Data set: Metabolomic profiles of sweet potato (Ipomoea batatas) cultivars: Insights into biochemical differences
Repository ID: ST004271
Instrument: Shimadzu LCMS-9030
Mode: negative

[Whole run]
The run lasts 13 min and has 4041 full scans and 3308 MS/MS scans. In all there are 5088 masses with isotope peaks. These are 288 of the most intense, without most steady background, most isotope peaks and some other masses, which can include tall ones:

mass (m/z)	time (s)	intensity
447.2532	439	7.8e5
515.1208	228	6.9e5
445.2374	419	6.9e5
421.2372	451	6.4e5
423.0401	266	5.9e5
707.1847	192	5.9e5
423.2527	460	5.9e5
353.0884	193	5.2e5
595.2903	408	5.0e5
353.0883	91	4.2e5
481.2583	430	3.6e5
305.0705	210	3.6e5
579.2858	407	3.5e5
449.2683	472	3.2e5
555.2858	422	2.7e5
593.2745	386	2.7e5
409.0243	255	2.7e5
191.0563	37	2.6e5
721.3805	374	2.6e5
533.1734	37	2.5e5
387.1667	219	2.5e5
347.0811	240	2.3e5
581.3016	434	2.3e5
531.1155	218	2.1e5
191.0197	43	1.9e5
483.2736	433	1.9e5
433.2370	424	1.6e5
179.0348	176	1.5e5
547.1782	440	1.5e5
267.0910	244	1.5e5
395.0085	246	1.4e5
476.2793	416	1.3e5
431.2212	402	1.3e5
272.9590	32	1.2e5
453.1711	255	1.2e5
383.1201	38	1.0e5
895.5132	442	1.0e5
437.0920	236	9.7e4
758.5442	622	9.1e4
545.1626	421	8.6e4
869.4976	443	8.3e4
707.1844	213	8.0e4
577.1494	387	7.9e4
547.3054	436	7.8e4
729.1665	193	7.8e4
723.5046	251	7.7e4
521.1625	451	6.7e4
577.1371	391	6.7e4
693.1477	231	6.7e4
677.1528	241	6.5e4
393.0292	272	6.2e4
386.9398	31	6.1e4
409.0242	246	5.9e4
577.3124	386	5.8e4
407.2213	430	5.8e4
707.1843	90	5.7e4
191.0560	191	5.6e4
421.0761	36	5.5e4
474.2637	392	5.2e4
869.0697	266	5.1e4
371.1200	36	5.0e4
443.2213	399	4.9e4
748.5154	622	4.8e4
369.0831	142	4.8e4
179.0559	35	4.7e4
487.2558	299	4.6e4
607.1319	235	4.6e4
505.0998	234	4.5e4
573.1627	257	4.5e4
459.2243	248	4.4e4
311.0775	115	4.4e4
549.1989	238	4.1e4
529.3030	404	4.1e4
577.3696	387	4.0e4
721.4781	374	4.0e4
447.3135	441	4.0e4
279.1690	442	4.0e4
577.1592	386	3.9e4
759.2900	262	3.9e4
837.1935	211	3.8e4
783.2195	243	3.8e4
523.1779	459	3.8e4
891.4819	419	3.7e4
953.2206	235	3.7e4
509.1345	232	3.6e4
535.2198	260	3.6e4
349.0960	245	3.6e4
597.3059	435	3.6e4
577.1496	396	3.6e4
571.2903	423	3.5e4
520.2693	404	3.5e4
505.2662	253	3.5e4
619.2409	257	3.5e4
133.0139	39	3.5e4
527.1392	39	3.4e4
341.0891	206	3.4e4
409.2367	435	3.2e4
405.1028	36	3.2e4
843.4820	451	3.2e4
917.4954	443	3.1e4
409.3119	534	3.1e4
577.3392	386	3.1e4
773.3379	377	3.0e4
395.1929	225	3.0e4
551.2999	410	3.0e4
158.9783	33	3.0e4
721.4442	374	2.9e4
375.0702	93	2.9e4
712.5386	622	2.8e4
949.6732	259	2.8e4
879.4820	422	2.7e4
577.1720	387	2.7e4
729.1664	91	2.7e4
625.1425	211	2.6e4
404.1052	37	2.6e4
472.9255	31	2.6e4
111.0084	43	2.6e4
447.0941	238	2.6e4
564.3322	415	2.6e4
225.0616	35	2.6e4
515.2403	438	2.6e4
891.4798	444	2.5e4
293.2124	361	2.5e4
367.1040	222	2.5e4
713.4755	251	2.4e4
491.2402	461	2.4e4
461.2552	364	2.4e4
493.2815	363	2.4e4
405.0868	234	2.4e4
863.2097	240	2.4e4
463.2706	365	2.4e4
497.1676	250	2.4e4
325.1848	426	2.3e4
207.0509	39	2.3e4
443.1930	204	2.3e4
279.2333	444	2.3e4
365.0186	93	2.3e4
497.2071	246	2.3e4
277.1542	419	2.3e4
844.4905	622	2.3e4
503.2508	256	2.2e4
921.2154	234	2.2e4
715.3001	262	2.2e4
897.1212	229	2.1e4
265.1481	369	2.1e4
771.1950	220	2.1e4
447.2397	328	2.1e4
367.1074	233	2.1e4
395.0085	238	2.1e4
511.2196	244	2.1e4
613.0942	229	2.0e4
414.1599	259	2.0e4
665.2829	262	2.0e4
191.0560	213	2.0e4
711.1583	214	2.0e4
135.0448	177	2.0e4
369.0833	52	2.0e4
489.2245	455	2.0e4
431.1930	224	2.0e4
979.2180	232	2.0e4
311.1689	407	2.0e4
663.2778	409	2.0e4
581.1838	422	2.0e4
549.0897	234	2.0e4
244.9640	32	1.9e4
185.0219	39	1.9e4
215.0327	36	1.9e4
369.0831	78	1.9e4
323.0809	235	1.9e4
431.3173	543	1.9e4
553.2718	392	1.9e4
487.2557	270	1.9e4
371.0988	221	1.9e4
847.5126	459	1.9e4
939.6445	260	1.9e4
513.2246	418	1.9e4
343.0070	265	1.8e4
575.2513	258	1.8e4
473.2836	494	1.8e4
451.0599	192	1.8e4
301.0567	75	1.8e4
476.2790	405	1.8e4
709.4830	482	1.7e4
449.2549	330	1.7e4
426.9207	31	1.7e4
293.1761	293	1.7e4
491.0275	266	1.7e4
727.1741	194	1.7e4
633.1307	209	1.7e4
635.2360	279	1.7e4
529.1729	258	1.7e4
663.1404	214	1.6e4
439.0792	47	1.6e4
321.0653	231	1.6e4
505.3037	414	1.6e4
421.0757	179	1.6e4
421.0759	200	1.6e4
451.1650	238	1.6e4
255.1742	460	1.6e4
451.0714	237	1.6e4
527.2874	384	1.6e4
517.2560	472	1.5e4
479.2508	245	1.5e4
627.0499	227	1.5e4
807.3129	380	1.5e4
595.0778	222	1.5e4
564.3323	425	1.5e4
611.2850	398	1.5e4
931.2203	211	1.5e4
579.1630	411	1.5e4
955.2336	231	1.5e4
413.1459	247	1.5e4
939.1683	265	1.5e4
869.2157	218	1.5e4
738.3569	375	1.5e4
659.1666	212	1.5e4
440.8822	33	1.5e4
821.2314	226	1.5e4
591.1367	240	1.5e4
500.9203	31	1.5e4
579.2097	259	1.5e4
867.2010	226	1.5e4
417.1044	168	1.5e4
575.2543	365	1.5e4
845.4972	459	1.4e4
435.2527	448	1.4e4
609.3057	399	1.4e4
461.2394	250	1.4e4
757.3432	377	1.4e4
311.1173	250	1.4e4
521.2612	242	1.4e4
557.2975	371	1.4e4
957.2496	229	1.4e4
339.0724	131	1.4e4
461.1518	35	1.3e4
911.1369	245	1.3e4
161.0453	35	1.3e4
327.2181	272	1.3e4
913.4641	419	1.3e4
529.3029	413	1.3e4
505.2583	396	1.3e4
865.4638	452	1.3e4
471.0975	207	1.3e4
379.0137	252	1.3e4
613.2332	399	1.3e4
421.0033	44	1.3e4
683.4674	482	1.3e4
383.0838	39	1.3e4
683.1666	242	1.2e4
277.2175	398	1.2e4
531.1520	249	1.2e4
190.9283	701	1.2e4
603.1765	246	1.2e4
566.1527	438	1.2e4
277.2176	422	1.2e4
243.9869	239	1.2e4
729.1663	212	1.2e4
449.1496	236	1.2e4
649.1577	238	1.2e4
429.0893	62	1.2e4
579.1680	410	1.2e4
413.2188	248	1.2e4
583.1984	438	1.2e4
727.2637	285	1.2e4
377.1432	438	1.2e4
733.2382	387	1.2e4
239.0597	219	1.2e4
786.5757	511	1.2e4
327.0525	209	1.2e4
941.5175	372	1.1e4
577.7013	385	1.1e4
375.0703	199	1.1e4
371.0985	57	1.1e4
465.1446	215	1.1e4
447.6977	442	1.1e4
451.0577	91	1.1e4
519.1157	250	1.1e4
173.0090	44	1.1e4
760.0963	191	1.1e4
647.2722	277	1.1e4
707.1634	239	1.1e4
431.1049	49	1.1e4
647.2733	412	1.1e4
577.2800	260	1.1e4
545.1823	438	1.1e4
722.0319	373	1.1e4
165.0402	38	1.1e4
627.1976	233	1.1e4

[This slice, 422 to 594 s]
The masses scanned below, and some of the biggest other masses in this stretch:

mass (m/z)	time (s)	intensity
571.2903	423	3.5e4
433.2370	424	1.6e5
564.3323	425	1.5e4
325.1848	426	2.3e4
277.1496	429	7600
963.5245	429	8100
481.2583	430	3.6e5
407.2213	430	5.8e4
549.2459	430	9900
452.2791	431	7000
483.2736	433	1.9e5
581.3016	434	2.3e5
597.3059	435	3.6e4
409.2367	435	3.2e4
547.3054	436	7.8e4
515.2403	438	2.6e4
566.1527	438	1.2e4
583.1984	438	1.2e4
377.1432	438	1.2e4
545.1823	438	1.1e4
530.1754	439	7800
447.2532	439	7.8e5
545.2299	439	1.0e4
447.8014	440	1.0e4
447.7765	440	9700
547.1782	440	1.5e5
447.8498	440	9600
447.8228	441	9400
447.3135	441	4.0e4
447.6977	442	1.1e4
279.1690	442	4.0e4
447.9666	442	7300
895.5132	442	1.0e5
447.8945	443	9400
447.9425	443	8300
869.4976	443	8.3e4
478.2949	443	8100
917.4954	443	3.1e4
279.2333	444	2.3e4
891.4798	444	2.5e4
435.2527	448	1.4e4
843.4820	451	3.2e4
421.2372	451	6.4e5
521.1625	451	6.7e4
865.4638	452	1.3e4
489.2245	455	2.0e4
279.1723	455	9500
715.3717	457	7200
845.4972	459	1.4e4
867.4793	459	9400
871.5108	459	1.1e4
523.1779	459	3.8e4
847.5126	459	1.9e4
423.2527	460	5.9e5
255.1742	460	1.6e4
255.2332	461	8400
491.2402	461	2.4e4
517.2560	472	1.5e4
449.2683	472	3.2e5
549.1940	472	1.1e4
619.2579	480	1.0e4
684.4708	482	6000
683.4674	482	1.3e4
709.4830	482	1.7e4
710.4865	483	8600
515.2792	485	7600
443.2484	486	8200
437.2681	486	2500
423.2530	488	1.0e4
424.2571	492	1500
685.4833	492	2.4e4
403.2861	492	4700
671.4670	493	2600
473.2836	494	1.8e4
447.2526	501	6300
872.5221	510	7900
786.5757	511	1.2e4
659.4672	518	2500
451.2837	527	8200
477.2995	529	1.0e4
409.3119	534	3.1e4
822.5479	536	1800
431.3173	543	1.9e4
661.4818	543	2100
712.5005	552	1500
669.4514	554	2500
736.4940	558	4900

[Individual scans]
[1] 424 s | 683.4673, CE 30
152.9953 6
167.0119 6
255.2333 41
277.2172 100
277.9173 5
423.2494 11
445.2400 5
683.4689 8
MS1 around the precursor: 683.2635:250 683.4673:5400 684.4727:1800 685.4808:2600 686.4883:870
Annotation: C38H68O8P-; most likely C38H69O8P as [M-H]-. No structure assigned. Confidence 0.97. Class: Glycerophospholipids.
Peak assignments: 152.9953 C3H6O5P-; 167.0119 C4H8O5P-; 255.2333 C16H31O2-; 277.2172 C18H29O2-; 683.4689 C38H68O8P- (precursor)
Candidates for C38H69O8P [M-H]-, with the chance of each: CCCCCC=CCC=CCC=CCCCCC(=O)OC(COC(=O)CCCCCCCCCCCCCCC)COP(=O)(O)OC (in silico), p=0.10; CCC=CCC=CCC=CCCCCCCCC(=O)OCC(COP(=O)(O)OC)OC(=O)CCCCCCCCCCCCCCC (in silico), p=0.07; not listed, p=0.83

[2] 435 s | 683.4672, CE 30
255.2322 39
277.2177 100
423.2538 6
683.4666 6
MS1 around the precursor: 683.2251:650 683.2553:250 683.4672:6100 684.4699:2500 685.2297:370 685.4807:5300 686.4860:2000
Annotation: C38H68O8P-; most likely C38H69O8P as [M-H]-. No structure assigned. Confidence 0.98. Class: Glycerophospholipids.
Peak assignments: 255.2322 C16H31O2-; 277.2177 C18H29O2-; 683.4666 C38H68O8P- (precursor)
Candidates for C38H69O8P [M-H]-, with the chance of each: CCCCCC=CCC=CCC=CCCCCC(=O)OC(COC(=O)CCCCCCCCCCCCCCC)COP(=O)(O)OC (in silico), p=0.10; CCC=CCC=CCC=CCCCCCCCC(=O)OCC(COP(=O)(O)OC)OC(=O)CCCCCCCCCCCCCCC (in silico), p=0.07; not listed, p=0.83

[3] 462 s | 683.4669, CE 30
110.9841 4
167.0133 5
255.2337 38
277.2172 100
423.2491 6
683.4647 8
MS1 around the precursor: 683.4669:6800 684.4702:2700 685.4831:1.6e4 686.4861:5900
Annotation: C38H68O8P-; most likely C38H69O8P as [M-H]-. No structure assigned. Confidence 0.99. Class: Glycerophospholipids.
Peak assignments: 277.2172 C18H29O2-; 683.4647 C38H68O8P- (precursor)
Candidates for C38H69O8P [M-H]-, with the chance of each: CCCCCC=CCC=CCC=CCCCCC(=O)OC(COC(=O)CCCCCCCCCCCCCCC)COP(=O)(O)OC (in silico), p=0.10; CCC=CCC=CCC=CCCCCCCCC(=O)OCC(COP(=O)(O)OC)OC(=O)CCCCCCCCCCCCCCC (in silico), p=0.07; not listed, p=0.83

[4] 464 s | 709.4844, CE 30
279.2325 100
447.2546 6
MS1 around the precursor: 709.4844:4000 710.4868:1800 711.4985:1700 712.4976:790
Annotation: C40H70O8P-; most likely C40H71O8P as [M-H]-. No structure assigned. Confidence 0.98. Class: Glycerophospholipids.
Peak assignments: 279.2325 C18H31O2-
Candidates for C40H71O8P [M-H]-, with the chance of each: CCC=CCC=CCC=CCCCCCCCC(=O)OC(COC(=O)CCCCCCCC=CCCCCCCCC)COP(=O)(O)OC, p=0.25; CCC=CCC=CCC=CCCCCCCCCCC(=O)OC(COC(=O)CCCCCCCC=CCCCCCC)COP(=O)(O)OC, p=0.07; CCCCC=CCC=CCCCCCCCC(=O)OCC(COP(=O)(O)OCC)OC(=O)CCCCCCCC=CCC=CCCCCC, p=0.06; CCCC=CCC=CCCCCCCCC(=O)OCC(COP(=O)(O)OCCC)OC(=O)CCCCCCCC=CCC=CCCCCC, p=0.04; not listed, p=0.58

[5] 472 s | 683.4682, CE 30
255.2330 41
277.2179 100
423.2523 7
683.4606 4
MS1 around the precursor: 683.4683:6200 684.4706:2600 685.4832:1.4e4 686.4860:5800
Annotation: C38H68O8P-; most likely C38H69O8P as [M-H]-. No structure assigned. Confidence 0.98. Class: Glycerophospholipids.
Peak assignments: 255.2330 C16H31O2-; 277.2179 C18H29O2-; 423.2523 C20H40O7P-; 683.4606 C38H68O8P- (precursor)
Candidates for C38H69O8P [M-H]-, with the chance of each: CCCCCC=CCC=CCC=CCCCCC(=O)OC(COC(=O)CCCCCCCCCCCCCCC)COP(=O)(O)OC (in silico), p=0.10; CCC=CCC=CCC=CCCCCCCCC(=O)OCC(COP(=O)(O)OC)OC(=O)CCCCCCCCCCCCCCC (in silico), p=0.07; not listed, p=0.83

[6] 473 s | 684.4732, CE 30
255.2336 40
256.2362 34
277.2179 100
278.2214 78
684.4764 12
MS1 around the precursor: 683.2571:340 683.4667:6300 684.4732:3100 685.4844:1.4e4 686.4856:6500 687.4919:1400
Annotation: Probably PA 35:3, C38H69O8P, as [M-H]-. What was isolated is the M+1 isotope of that ion. Confidence 0.83.

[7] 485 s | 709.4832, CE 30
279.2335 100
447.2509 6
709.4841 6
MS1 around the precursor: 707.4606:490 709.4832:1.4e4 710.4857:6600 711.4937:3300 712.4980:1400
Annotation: Likely CCCCCC=CCC=CCCCCCCCC(=O)OCC(COP(=O)(O)OC)OC(=O)CCCCCCCC=CCC=CCCCCC or a close isomer (C40H71O8P, [M-H]-). Confidence 0.90. Class: Glycerophospholipids.
Peak assignments: 279.2335 C18H31O2-; 447.2509 C22H40O7P-; 709.4841 C40H70O8P- (precursor)
Candidates for C40H71O8P [M-H]-, with the chance of each: CCCCCC=CCC=CCCCCCCCC(=O)OCC(COP(=O)(O)OC)OC(=O)CCCCCCCC=CCC=CCCCCC, p=0.38; CCCCC=CCC=CCCCCCCCC(=O)OCC(COP(=O)(O)OCC)OC(=O)CCCCCCCC=CCC=CCCCCC, p=0.28; CCCC=CCC=CCCCCCCCC(=O)OCC(COP(=O)(O)OCCC)OC(=O)CCCCCCCC=CCC=CCCCCC, p=0.07; not listed, p=0.27

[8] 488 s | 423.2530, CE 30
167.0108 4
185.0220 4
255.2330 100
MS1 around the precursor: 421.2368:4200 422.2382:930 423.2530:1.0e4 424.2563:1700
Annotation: Ion formula C20H40O7P-; adduct and structure open. Confidence 1.00. Class: Glycerophospholipids.
Peak assignments: 255.2330 C16H31O2-

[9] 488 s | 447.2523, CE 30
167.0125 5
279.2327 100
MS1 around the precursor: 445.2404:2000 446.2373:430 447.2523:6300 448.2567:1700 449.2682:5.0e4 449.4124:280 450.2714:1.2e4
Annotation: Tentatively CCCCCC=CCC=CCCCCCCCC(=O)OCC(O)COP(=O)(O)OC or a related isomer (C22H41O7P, [M-H]-). Confidence 0.56. Class: Glycerophospholipids.
Peak assignments: 279.2327 C18H31O2-

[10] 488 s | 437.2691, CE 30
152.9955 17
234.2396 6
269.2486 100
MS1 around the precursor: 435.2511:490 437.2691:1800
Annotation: Tentatively the lipid LPA 18:0 (C21H43O7P, [M-H]-). A better scan would help confirm this. Confidence 0.65.
Peak assignments: 152.9955 C3H6O5P-; 269.2486 C17H33O2-

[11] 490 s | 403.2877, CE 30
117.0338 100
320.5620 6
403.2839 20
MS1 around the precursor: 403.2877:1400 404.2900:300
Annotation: Ion formula probably C25H39O4-. A better scan would help confirm this. Confidence 0.87.
Peak assignments: 117.0338 C8H5O-; 403.2839 C25H39O4- (precursor)
Candidates for C25H40O4 [M-H]-, with the chance of each: hexadecyl 3-(3,4-dihydroxyphenyl)prop-2-enoate, CCCCCCCCCCCCCCCCOC(=O)C=Cc1ccc(O)c(O)c1, p=0.28; hexadecyl 3-(3,5-dihydroxyphenyl)prop-2-enoate, CCCCCCCCCCCCCCCCOC(=O)C=Cc1cc(O)cc(O)c1, p=0.06; bis(2-ethylhexyl) 2-phenylpropanedioate, CCCCC(CC)COC(=O)C(C(=O)OCC(CC)CCCC)c1ccccc1, p=0.05; not listed, p=0.61

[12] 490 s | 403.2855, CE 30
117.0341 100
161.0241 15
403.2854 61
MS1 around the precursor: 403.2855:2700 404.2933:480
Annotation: C25H39O4-; most likely C25H40O4 as [M-H]-. No structure assigned. Confidence 0.98. Class: Benzene and substituted derivatives.
Peak assignments: 117.0341 C8H5O-; 161.0241 C9H5O3-; 403.2854 C25H39O4- (precursor)
Candidates for C25H40O4 [M-H]-, with the chance of each: bis(2-ethylhexyl) 2-phenylpropanedioate, CCCCC(CC)COC(=O)C(C(=O)OCC(CC)CCCC)c1ccccc1, p=0.16; hexadecyl 3-(3,4-dihydroxyphenyl)prop-2-enoate, CCCCCCCCCCCCCCCCOC(=O)C=Cc1ccc(O)c(O)c1, p=0.11; bis(2-ethylhexyl) cyclohepta-1,3,6-triene-1,2-dicarboxylate, CCCCC(CC)COC(=O)C1=C(C(=O)OCC(CC)CCCC)C=CCC=C1, p=0.04; not listed, p=0.69

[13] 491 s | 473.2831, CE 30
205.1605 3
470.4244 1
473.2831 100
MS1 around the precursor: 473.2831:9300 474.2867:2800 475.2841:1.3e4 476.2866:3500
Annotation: C28H42O4P-; most likely C28H43O4P as [M-H]-. No structure assigned. A better scan would help confirm this. Confidence 0.92.
Peak assignments: 205.1605 C14H21O-; 473.2831 C28H42O4P- (precursor)
Candidates for C28H43O4P [M-H]-, with the chance of each: bis(2,4-ditert-butylphenyl) hydrogen phosphate, CC(C)(C)c1ccc(OP(=O)(O)Oc2ccc(C(C)(C)C)cc2C(C)(C)C)c(C(C)(C)C)c1, p=0.39; bis(3,5-ditert-butyl-4-hydroxyphenyl)phosphinic acid, CC(C)(C)c1cc(P(=O)(O)c2cc(C(C)(C)C)c(O)c(C(C)(C)C)c2)cc(C(C)(C)C)c1O, p=0.10; bis(3,5-ditert-butylphenyl) hydrogen phosphate, CC(C)(C)c1cc(OP(=O)(O)Oc2cc(C(C)(C)C)cc(C(C)(C)C)c2)cc(C(C)(C)C)c1, p=0.04; not listed, p=0.47

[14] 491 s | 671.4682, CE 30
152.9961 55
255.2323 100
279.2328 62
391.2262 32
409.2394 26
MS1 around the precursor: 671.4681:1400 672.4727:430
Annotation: Fragments are those of a phosphatidic acid. Mass fits PA 16:0_18:2, C37H69O8P, as [M-H]-.
Peak assignments: 152.9961 C3H6O5P-; 255.2323 C16H31O2-; 279.2328 C18H31O2-; 391.2262 C19H36O6P-

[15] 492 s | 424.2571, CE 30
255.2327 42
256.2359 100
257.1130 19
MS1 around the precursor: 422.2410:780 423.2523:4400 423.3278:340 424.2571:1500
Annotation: Ion formula probably C20H40O7P-. What was isolated is the M+1 isotope of that ion.

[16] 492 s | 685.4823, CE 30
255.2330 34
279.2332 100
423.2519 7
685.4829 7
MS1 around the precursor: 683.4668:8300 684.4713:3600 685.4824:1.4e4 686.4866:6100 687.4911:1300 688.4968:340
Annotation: C38H70O8P-; most likely C38H71O8P as [M-H]-. No structure assigned. Confidence 0.99. Class: Glycerophospholipids.
Peak assignments: 255.2330 C16H31O2-; 279.2332 C18H31O2-; 423.2519 C20H40O7P-; 685.4829 C38H70O8P- (precursor)
Candidates for C38H71O8P [M-H]-, with the chance of each: CCCCCC=CCC=CCCCCCCCC(=O)OCC(COP(=O)(O)OC)OC(=O)CCCCCCCCCCCCCCC (in silico), p=0.13; CCCCCCC=CCCCCCCCC(=O)OCC(COP(=O)(O)OC)OC(=O)CCCCCCCC=CCCCCCCCC, p=0.11; CCCCCCCC=CCCCCCCCC(=O)OCC(COP(=O)(O)OC)OC(=O)CCCCCCCC=CCCCCCCC, p=0.04; not listed, p=0.72

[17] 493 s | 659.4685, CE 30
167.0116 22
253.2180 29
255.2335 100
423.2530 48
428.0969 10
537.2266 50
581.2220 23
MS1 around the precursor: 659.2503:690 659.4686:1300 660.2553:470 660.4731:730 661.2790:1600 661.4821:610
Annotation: Tentatively CCCCCCC=CCCCCCCCC(=O)OC(COC(=O)CCCCCCCCCCCCCCC)COP(=O)(O)OC or a related isomer (C36H69O8P, [M-H]-). Confidence 0.51. Class: Glycerophospholipids.
Peak assignments: 167.0116 C4H8O5P-; 253.2180 C16H29O2-; 255.2335 C16H31O2-

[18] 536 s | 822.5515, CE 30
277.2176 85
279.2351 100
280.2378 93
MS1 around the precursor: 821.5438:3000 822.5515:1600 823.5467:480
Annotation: Ion formula probably C43H81ClNO11-. Another ion of the same compound would help confirm this.

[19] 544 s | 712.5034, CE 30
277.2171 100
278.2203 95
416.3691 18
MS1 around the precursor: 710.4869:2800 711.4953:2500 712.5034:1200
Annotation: Ion formula probably C40H72O8P-. What was isolated is the M+1 isotope of that ion.

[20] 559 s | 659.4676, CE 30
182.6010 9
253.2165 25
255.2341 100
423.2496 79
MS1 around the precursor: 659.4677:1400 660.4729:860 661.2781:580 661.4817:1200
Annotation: Ion formula C36H68O8P-; adduct and structure open.

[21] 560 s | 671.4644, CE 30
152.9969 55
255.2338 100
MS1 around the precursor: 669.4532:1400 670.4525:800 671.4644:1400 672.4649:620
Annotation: Ion formula C37H68O8P-; adduct and structure open. A better scan would help confirm this.

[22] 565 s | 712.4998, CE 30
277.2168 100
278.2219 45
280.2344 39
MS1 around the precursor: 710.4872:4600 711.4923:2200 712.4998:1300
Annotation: Tentatively CCC=CCC=CCC=CCCCCCCCCCC(=O)OC(COC(=O)CCCCCCCCCCCCCCC)COP(=O)(O)OC or a related isomer (C40H73O8P, [M-H]-). Confidence 0.52. Class: Glycerophospholipids. What was isolated is the M+1 isotope of that ion.

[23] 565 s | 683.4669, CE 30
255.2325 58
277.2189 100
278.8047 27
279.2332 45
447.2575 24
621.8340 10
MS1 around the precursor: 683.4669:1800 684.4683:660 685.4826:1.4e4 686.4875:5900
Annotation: Ion formula probably C38H68O8P-. A better scan would help confirm this.

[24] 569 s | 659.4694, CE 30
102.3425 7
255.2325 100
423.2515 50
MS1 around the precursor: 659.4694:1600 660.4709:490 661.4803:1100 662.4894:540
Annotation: Tentatively CCCCCCC=CCCCCCCCC(=O)OC(COC(=O)CCCCCCCCCCCCCCC)COP(=O)(O)OC or a related isomer (C36H69O8P, [M-H]-). Confidence 0.54. Class: Glycerophospholipids.
Peak assignments: 255.2325 C16H31O2-; 423.2515 C20H40O7P-

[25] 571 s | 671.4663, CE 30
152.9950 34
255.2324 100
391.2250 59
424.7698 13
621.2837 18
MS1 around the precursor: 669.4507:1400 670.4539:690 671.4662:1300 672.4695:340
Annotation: C37H68O8P-; most likely C37H69O8P as [M-H]-. No structure assigned. Confidence 0.98. Class: Glycerophospholipids.
Peak assignments: 152.9950 C3H6O5P-; 255.2324 C16H31O2-; 391.2250 C19H36O6P-

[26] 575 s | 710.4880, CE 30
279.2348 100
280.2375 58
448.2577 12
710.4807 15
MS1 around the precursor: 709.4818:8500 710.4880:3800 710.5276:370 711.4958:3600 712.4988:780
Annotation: Ion formula probably C40H70O8P-. What was isolated is the M+1 isotope of that ion.

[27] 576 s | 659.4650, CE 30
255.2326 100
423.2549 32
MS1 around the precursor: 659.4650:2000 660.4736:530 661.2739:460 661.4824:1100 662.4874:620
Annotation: Tentatively CCCCCCC=CCCCCCCCC(=O)OC(COC(=O)CCCCCCCCCCCCCCC)COP(=O)(O)OC or a related isomer (C36H69O8P, [M-H]-). Confidence 0.54. Class: Glycerophospholipids.
Peak assignments: 255.2326 C16H31O2-

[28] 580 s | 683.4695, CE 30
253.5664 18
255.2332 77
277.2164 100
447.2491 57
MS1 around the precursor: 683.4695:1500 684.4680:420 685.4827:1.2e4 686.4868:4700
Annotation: Probably PA 35:3, C38H69O8P, as [M-H]-. Confidence 0.72.
Peak assignments: 255.2332 C16H31O2-; 277.2164 C18H29O2-

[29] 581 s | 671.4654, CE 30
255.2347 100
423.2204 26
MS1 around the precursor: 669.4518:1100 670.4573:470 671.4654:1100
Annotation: Ion formula C37H68O8P-; adduct and structure open. A better scan would help confirm this.

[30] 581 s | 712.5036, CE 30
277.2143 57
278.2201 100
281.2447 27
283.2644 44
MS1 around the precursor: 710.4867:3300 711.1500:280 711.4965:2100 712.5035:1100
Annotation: Ion formula probably C40H72O8P-. What was isolated is the M+1 isotope of that ion.

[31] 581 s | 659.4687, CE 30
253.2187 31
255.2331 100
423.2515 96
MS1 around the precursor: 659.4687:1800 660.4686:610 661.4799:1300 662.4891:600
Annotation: Tentatively CCCCCCC=CCCCCCCCC(=O)OC(COC(=O)CCCCCCCCCCCCCCC)COP(=O)(O)OC or a related isomer (C36H69O8P, [M-H]-). Confidence 0.54. Class: Glycerophospholipids.
Peak assignments: 255.2331 C16H31O2-; 423.2515 C20H40O7P-

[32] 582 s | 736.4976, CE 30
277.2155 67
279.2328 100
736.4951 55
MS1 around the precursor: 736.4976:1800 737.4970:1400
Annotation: C41H71NO8P-; most likely C41H72NO8P as [M-H]-. No structure assigned. Confidence 1.00. Class: Glycerophospholipids.
Peak assignments: 279.2328 C18H31O2-; 736.4951 C41H71NO8P- (precursor)

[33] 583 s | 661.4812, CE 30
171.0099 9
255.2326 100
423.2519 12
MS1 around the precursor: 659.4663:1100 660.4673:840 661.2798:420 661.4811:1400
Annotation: C36H70O8P-; most likely C36H71O8P as [M-H]-. No structure assigned. Confidence 0.81. Class: Glycerophospholipids. A better scan would help confirm this.
Peak assignments: 255.2326 C16H31O2-; 423.2519 C20H40O7P-

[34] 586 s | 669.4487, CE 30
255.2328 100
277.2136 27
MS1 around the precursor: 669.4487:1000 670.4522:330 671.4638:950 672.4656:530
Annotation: C37H66O8P-; most likely C37H67O8P as [M-H]-. No structure assigned. Confidence 0.86. Class: Glycerophospholipids. A better scan would help confirm this.
Peak assignments: 255.2328 C16H31O2-

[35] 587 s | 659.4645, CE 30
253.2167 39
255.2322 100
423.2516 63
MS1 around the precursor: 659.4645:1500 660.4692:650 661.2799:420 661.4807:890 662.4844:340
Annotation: Tentatively CCCCCCC=CCCCCCCCC(=O)OC(COC(=O)CCCCCCCCCCCCCCC)COP(=O)(O)OC or a related isomer (C36H69O8P, [M-H]-). Confidence 0.54. Class: Glycerophospholipids.
Peak assignments: 253.2167 C16H29O2-; 255.2322 C16H31O2-; 423.2516 C20H40O7P-

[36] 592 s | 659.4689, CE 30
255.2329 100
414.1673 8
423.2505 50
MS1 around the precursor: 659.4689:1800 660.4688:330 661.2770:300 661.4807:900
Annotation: Ion formula probably C36H68O8P-. A better scan would help confirm this. Confidence 0.72.
Peak assignments: 255.2329 C16H31O2-; 423.2505 C20H40O7P-

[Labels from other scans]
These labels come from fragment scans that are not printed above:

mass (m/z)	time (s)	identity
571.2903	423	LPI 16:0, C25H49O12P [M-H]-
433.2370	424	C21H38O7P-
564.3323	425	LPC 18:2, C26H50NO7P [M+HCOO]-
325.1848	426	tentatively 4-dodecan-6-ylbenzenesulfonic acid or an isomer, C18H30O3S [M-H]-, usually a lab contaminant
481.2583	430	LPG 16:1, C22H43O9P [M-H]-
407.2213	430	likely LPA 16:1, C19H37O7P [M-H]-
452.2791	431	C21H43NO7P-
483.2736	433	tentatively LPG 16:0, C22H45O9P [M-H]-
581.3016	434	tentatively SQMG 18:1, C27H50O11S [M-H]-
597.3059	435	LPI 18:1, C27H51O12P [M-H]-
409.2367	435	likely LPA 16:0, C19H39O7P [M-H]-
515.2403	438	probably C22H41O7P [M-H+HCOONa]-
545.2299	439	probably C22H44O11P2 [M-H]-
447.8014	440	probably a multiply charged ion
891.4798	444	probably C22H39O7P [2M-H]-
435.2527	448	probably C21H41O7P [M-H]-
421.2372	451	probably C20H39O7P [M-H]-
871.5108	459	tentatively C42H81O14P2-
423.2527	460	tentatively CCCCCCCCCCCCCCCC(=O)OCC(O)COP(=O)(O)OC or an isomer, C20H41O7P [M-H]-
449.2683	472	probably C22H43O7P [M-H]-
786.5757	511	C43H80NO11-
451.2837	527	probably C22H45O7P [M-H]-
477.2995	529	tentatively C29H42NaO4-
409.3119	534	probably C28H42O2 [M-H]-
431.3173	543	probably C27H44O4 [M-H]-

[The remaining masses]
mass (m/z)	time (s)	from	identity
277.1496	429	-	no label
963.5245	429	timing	probably [2M-H]- of the molecule that gives 481.2583 (LPG 16:1)
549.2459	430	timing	probably [M-H+HCOONa]- of the molecule that gives 481.2583 (LPG 16:1)
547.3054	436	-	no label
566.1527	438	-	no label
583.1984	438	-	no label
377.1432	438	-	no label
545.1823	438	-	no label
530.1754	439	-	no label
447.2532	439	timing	probably [M-H]- of the molecule that gives 515.2403 (C22H41O7P)
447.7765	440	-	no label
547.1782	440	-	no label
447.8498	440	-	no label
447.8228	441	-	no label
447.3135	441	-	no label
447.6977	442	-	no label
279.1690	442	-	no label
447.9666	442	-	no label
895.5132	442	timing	probably [2M-H]- of the molecule that gives 515.2403 (C22H41O7P)
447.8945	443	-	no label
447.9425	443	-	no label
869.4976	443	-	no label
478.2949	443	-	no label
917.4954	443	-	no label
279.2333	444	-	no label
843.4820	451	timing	probably [2M-H]- of the molecule that gives 421.2372 (C20H39O7P)
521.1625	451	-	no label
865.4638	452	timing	probably [2M+Na-2H]- of the molecule that gives 421.2372 (C20H39O7P)
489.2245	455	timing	probably [M-H+HCOONa]- of the molecule that gives 421.2372 (C20H39O7P)
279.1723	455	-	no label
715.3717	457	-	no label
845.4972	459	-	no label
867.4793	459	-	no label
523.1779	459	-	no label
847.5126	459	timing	probably [2M-H]- of the molecule that gives 423.2527 (tentatively CCCCCCCCCCCCCCCC(=O)OCC(O)COP(=O)(O)OC or an isomer)
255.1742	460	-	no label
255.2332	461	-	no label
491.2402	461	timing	probably [M-H+HCOONa]- of the molecule that gives 423.2527 (tentatively CCCCCCCCCCCCCCCC(=O)OCC(O)COP(=O)(O)OC or an isomer)
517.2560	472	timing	probably [M-H+HCOONa]- of the molecule that gives 449.2683 (C22H43O7P)
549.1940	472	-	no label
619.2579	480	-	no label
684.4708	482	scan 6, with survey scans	probably an isotope peak of 683.4674
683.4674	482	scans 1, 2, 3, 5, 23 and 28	likely PA 35:3, C38H69O8P [M-H]-
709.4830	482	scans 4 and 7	likely CCCCCC=CCC=CCCCCCCCC(=O)OCC(COP(=O)(O)OC)OC(=O)CCCCCCCC=CCC=CCCCCC or an isomer, C40H71O8P [M-H]-
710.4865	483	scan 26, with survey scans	probably an isotope peak of 709.4830
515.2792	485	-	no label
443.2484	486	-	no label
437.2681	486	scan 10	tentatively LPA 18:0, C21H43O7P [M-H]-
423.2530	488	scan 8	C20H40O7P-
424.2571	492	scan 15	perhaps an isotope peak of C20H40O7P-
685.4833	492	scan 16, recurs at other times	probably C38H71O8P [M-H]- (perhaps background, or a peak's tail)
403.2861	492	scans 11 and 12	probably C25H40O4 [M-H]-
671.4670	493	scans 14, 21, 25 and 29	PA 16:0_18:2, C37H69O8P [M-H]-
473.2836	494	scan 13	probably C28H43O4P [M-H]-
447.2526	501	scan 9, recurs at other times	tentatively CCCCCC=CCC=CCCCCCCCC(=O)OCC(O)COP(=O)(O)OC or an isomer, C22H41O7P [M-H]- (perhaps background, or a peak's tail)
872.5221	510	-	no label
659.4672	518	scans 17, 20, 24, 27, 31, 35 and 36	tentatively CCCCCCC=CCCCCCCCC(=O)OC(COC(=O)CCCCCCCCCCCCCCC)COP(=O)(O)OC or an isomer, C36H69O8P [M-H]-
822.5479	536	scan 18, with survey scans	probably an isotope peak of 821.5441, and not the ion that its scan alone suggests
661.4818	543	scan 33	probably C36H71O8P [M-H]-
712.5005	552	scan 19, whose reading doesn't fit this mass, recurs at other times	no label (perhaps background, or a peak's tail)
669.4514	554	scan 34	probably C37H67O8P [M-H]-
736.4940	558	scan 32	probably C41H72NO8P [M-H]-

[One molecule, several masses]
- At 430 s, 3 masses probably come from one molecule, LPG 16:1 (C22H43O9P): 481.2583 [M-H]-, 549.2459 [M-H+HCOONa]- and 963.5245 [2M-H]-.
- At 438 s, 3 masses probably come from one molecule, C22H41O7P: 515.2403 [M-H+HCOONa]-, 447.2532 [M-H]- and 895.5132 [2M-H]-.
- At 451 s, 4 masses probably come from one molecule, C20H39O7P: 421.2372 [M-H]-, 489.2245 [M-H+HCOONa]-, 843.4820 [2M-H]- and 865.4638 [2M+Na-2H]-.
- At 460 s, 3 masses probably come from one molecule, tentatively CCCCCCCCCCCCCCCC(=O)OCC(O)COP(=O)(O)OC or an isomer (C20H41O7P): 423.2527 [M-H]-, 491.2402 [M-H+HCOONa]- and 847.5126 [2M-H]-.
- At 472 s, 2 masses probably come from one molecule, C22H43O7P: 449.2683 [M-H]- and 517.2560 [M-H+HCOONa]-.